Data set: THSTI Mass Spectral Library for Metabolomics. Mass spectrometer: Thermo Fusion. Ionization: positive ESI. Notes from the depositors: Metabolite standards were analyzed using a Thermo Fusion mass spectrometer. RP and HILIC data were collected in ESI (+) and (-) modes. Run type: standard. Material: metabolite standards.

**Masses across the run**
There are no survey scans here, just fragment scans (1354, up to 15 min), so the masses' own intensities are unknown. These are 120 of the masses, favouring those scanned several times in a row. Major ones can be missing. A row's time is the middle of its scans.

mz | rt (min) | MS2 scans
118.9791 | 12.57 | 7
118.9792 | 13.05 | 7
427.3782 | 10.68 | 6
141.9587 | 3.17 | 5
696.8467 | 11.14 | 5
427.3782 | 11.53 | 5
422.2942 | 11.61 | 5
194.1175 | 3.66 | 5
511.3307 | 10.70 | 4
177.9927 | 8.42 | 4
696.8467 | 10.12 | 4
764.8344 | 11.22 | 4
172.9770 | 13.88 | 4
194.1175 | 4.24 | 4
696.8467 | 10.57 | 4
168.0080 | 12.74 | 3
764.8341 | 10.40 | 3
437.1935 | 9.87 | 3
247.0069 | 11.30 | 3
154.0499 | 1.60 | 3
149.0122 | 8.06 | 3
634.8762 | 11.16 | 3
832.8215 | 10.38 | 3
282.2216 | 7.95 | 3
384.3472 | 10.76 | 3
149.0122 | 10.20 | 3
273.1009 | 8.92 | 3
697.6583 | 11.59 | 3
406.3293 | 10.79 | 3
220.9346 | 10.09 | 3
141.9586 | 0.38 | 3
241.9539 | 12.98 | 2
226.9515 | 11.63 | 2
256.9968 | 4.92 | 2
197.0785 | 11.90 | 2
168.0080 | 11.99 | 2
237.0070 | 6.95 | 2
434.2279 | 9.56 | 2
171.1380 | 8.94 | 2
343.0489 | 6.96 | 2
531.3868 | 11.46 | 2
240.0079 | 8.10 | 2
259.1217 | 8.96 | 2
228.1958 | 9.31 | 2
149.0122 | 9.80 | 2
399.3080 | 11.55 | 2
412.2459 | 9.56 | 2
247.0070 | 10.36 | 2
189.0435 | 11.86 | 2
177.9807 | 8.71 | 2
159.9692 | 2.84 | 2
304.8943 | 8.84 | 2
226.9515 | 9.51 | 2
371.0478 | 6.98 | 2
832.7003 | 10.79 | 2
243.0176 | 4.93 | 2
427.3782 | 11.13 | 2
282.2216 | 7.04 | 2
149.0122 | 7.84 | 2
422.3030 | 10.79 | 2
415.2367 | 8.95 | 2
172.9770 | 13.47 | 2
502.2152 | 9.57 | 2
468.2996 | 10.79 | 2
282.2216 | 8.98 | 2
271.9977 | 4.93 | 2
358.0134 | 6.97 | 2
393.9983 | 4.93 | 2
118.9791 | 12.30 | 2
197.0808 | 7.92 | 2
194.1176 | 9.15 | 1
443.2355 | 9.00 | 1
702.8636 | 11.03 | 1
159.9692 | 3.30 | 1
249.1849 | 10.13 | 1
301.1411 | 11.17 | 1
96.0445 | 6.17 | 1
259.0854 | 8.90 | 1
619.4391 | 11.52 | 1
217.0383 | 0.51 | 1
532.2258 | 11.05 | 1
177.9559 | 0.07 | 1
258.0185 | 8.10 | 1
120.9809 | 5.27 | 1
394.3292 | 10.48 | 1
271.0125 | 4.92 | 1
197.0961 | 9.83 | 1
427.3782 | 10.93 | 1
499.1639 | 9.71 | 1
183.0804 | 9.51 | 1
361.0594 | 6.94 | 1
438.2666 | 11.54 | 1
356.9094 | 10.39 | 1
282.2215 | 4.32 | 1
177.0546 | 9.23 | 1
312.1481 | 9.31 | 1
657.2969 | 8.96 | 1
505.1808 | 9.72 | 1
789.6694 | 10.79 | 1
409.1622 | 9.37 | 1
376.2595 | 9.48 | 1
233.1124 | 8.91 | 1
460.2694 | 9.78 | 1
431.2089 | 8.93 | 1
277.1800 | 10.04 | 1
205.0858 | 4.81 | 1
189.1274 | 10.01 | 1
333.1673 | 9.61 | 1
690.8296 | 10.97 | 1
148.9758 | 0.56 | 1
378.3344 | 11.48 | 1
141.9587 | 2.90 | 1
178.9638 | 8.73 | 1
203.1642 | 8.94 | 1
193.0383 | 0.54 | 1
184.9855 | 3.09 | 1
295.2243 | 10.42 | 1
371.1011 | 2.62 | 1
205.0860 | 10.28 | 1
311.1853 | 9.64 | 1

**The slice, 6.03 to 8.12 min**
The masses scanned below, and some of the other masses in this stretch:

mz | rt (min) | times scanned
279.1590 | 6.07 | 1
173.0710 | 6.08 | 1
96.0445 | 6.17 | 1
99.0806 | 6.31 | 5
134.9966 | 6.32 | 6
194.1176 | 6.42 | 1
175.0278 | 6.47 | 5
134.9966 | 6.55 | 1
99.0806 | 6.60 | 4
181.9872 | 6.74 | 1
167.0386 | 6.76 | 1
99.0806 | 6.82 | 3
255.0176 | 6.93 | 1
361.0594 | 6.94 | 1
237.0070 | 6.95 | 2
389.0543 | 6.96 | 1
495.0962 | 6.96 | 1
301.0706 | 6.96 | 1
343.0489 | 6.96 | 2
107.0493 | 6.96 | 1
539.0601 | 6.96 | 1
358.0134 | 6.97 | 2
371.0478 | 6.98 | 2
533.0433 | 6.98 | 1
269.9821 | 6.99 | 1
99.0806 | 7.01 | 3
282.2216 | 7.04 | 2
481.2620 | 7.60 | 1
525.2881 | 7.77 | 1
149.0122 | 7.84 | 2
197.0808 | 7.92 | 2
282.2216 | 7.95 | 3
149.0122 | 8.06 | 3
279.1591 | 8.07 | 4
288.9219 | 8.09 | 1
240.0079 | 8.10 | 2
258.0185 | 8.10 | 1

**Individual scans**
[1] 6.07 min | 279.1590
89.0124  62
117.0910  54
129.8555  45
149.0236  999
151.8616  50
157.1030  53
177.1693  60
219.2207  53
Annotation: C16H23O4+; most likely C16H22O4 as [M+H]+. No structure assigned. (p = 0.94). Class: Benzene and substituted derivatives.
Fragment ions: 117.0910 C6H13O2+; 149.0236 C8H5O3+

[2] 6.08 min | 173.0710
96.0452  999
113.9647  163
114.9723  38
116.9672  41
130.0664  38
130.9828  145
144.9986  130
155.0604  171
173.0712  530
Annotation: C10H9N2O+; most likely C10H8N2O as [M+H]+. No structure assigned. (p = 0.90).
Structure candidates for C10H8N2O [M+H]+, most likely first: [O-][n+]1ccccc1-c1ccccn1 0.39; 6-pyridin-2-yl-4H-pyridin-3-one, O=C1C=NC(c2ccccn2)=CC1 0.04; something else 0.57
Fragment ions: 96.0452 C5H6NO+ loss of C5H3N; 155.0604 C10H7N2+ loss of H2O; 173.0712 C10H9N2O+ (precursor)

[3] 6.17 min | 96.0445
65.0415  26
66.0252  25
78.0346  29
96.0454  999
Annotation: C5H6NO+; most likely C5H5NO as [M+H]+. No structure assigned.

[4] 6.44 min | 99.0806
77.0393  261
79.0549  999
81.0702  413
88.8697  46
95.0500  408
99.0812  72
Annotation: C6H11O+; most likely C6H10O as [M+H]+. No structure assigned.

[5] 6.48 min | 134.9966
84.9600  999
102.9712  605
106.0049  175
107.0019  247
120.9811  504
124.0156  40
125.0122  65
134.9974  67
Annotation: Reads as inorganic or metal-containing ion. (p = 0.80)

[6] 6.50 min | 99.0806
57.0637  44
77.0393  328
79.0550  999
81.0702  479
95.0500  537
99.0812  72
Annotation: C6H11O+; most likely C6H10O as [M+H]+. No structure assigned.

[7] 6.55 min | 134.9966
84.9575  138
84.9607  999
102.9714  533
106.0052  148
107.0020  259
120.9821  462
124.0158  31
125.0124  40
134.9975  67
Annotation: Probably not a sample metabolite as such: calcium adduct ion, CaC3H6NONa+. (p = 0.59)

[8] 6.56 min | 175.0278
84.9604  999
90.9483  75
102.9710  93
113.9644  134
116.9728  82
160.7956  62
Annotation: Reads as inorganic or metal-containing ion. (p = 0.80)

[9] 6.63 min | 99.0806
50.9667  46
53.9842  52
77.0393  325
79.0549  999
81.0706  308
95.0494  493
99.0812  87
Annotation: C6H11O+; most likely C6H10O as [M+H]+. No structure assigned.

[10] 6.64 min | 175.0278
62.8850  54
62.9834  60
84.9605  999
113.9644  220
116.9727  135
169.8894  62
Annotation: Reads as inorganic or metal-containing ion. A better scan would help confirm this. (p = 0.78)

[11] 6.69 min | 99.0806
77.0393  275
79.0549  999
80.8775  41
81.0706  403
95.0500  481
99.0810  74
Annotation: C6H11O+; most likely C6H10O as [M+H]+. No structure assigned.

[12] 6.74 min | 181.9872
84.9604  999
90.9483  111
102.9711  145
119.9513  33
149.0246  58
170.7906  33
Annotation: Reads as inorganic or metal-containing ion. A better scan would help confirm this. (p = 0.78)

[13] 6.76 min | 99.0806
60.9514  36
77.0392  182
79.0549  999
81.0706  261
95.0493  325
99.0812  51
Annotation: C6H11O+; most likely C6H10O as [M+H]+. No structure assigned.

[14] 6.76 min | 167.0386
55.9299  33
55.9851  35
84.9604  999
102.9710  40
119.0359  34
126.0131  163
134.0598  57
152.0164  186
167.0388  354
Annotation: Composition C6H7N4S+; not identified further. A better scan would help confirm this. Much of the strong signal is not assigned to this ion.

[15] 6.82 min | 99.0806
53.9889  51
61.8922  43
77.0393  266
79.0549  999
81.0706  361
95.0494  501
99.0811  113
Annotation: C6H11O+; most likely C6H10O as [M+H]+. No structure assigned.

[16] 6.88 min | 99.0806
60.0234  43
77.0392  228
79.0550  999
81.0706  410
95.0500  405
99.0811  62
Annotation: C6H11O+; most likely C6H10O as [M+H]+. No structure assigned.

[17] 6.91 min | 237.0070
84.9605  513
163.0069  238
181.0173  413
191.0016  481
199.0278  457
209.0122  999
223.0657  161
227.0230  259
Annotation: Reads as metal adduct ion. (p = 0.57)

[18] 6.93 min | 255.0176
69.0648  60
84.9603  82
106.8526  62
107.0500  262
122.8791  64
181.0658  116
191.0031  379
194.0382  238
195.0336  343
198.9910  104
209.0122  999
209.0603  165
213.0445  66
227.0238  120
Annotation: Neutral losses: CO to 227.0238, CH2O2 to 209.0122. No confident formula. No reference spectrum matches.

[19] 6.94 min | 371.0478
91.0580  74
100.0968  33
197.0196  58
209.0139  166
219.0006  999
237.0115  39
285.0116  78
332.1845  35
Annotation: Candidate ion formulas, none certain: C13H15N4O5S2+, score 0.64. If right, neutral C13H14N4O5S2, [M+H]+. Under C13H15N4O5S2+: fragments: 285.0116 C9H9N4O3S2+, 219.0006 C5H7N4O2S2+. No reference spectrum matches.

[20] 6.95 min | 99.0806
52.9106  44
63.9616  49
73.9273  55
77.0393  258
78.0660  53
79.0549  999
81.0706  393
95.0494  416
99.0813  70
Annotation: C6H11O+; most likely C6H10O as [M+H]+. No structure assigned.

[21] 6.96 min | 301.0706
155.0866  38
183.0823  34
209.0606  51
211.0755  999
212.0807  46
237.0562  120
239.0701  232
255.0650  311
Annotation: Composition C16H13O6+; not identified further. (p = 0.97).
Fragment ions: 209.0606 C14H9O2+ loss of C2H4O4; 211.0755 C14H11O2+ loss of C2H2O4; 239.0701 C15H11O3+ loss of CH2O3; 255.0650 C15H11O4+ loss of CH2O2

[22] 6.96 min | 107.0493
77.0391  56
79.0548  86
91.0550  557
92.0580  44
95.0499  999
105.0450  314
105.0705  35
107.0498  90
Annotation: Composition C7H7O+; not identified further. (p = 1.00).
Fragment ions: 77.0391 C6H5+ loss of CH2O; 79.0548 C6H7+ loss of CO

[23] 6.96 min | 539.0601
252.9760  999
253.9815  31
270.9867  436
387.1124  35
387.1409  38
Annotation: Reads as inorganic or metal-containing ion. (p = 0.65)

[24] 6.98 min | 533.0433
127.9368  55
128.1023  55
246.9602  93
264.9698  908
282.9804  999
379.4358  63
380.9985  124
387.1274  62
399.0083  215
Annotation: Reads as inorganic or metal-containing ion. (p = 0.65)

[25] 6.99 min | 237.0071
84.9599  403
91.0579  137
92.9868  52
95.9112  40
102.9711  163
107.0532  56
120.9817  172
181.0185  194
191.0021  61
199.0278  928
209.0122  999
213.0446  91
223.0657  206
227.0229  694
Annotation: Reads as metal adduct ion. (p = 0.57)

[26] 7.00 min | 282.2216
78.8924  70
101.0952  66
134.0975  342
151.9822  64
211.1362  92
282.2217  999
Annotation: Composition C20H28N+; not identified further. A better scan would help confirm this.

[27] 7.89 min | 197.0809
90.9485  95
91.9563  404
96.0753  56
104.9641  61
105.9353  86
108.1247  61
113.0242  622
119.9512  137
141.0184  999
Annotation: Neutral losses: C4H8 to 141.0184. Fragments with one fitting formula: 141.0184 C6H5O4+. No confident formula. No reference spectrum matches.

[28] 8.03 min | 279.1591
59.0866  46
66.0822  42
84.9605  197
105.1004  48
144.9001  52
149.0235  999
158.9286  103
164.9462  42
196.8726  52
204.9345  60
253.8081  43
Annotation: C16H23O4+; most likely C16H22O4 as [M+H]+. No structure assigned. (p = 0.92). Class: Benzene and substituted derivatives.
Structure candidates for C16H22O4 [M+H]+, most likely first: Diisobutyl phthalate, CC(C)COC(=O)c1ccccc1C(=O)OCC(C)C 0.25; Dibutyl phthalate, CCCCOC(=O)c1ccccc1C(=O)OCCCC 0.06; Octyl hydrogen phthalate, CCCCCCCCOC(=O)c1ccccc1C(=O)O 0.06; 2-Methyl butyl propyl phthalate, CCCOC(=O)c1ccccc1C(=O)OCC(C)CC 0.04; something else 0.59
Fragment ions: 149.0235 C8H5O3+

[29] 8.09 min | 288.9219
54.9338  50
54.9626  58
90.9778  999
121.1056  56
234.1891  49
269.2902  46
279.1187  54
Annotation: Reads as inorganic or metal-containing ion. (p = 0.65)

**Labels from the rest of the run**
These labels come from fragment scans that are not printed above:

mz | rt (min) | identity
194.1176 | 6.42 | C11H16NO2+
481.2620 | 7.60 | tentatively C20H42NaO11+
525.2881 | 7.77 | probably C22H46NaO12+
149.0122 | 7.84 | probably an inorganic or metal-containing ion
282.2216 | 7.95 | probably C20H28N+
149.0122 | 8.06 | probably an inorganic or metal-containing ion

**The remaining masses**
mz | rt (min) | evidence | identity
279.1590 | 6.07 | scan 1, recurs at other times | probably C16H22O4 [M+H]+ (perhaps background, or a peak's tail)
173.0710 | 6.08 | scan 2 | probably C10H8N2O [M+H]+
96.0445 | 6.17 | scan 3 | probably C5H5NO [M+H]+
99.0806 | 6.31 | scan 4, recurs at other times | probably C6H10O [M+H]+ (perhaps background, or a peak's tail)
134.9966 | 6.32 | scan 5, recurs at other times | probably an inorganic or metal-containing ion (perhaps background, or a peak's tail)
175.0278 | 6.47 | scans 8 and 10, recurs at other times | probably an inorganic or metal-containing ion (perhaps background, or a peak's tail)
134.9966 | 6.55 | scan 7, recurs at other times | probably a calcium adduct ion (perhaps background, or a peak's tail)
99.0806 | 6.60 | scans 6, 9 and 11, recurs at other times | probably C6H10O [M+H]+ (perhaps background, or a peak's tail)
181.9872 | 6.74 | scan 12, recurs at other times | probably an inorganic or metal-containing ion (perhaps background, or a peak's tail)
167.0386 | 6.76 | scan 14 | probably C6H7N4S+ (the spectrum may be mixed)
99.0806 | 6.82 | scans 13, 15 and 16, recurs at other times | probably C6H10O [M+H]+ (perhaps background, or a peak's tail)
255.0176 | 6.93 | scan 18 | unlabelled
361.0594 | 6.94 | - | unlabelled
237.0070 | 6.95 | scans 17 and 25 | probably a metal adduct ion
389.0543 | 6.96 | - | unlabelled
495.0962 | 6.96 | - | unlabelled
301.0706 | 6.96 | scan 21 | C16H13O6+
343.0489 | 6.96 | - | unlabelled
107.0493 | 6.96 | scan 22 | C7H7O+
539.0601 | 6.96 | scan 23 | probably an inorganic or metal-containing ion
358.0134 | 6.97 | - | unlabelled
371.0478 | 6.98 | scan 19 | unlabelled
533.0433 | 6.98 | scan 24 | probably an inorganic or metal-containing ion
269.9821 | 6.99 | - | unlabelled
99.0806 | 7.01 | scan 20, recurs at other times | probably C6H10O [M+H]+ (perhaps background, or a peak's tail)
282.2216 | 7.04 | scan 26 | probably C20H28N+
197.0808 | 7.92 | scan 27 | unlabelled
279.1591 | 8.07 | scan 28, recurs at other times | probably C16H22O4 [M+H]+ (perhaps background, or a peak's tail)
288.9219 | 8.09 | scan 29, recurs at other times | probably an inorganic or metal-containing ion (perhaps background, or a peak's tail)
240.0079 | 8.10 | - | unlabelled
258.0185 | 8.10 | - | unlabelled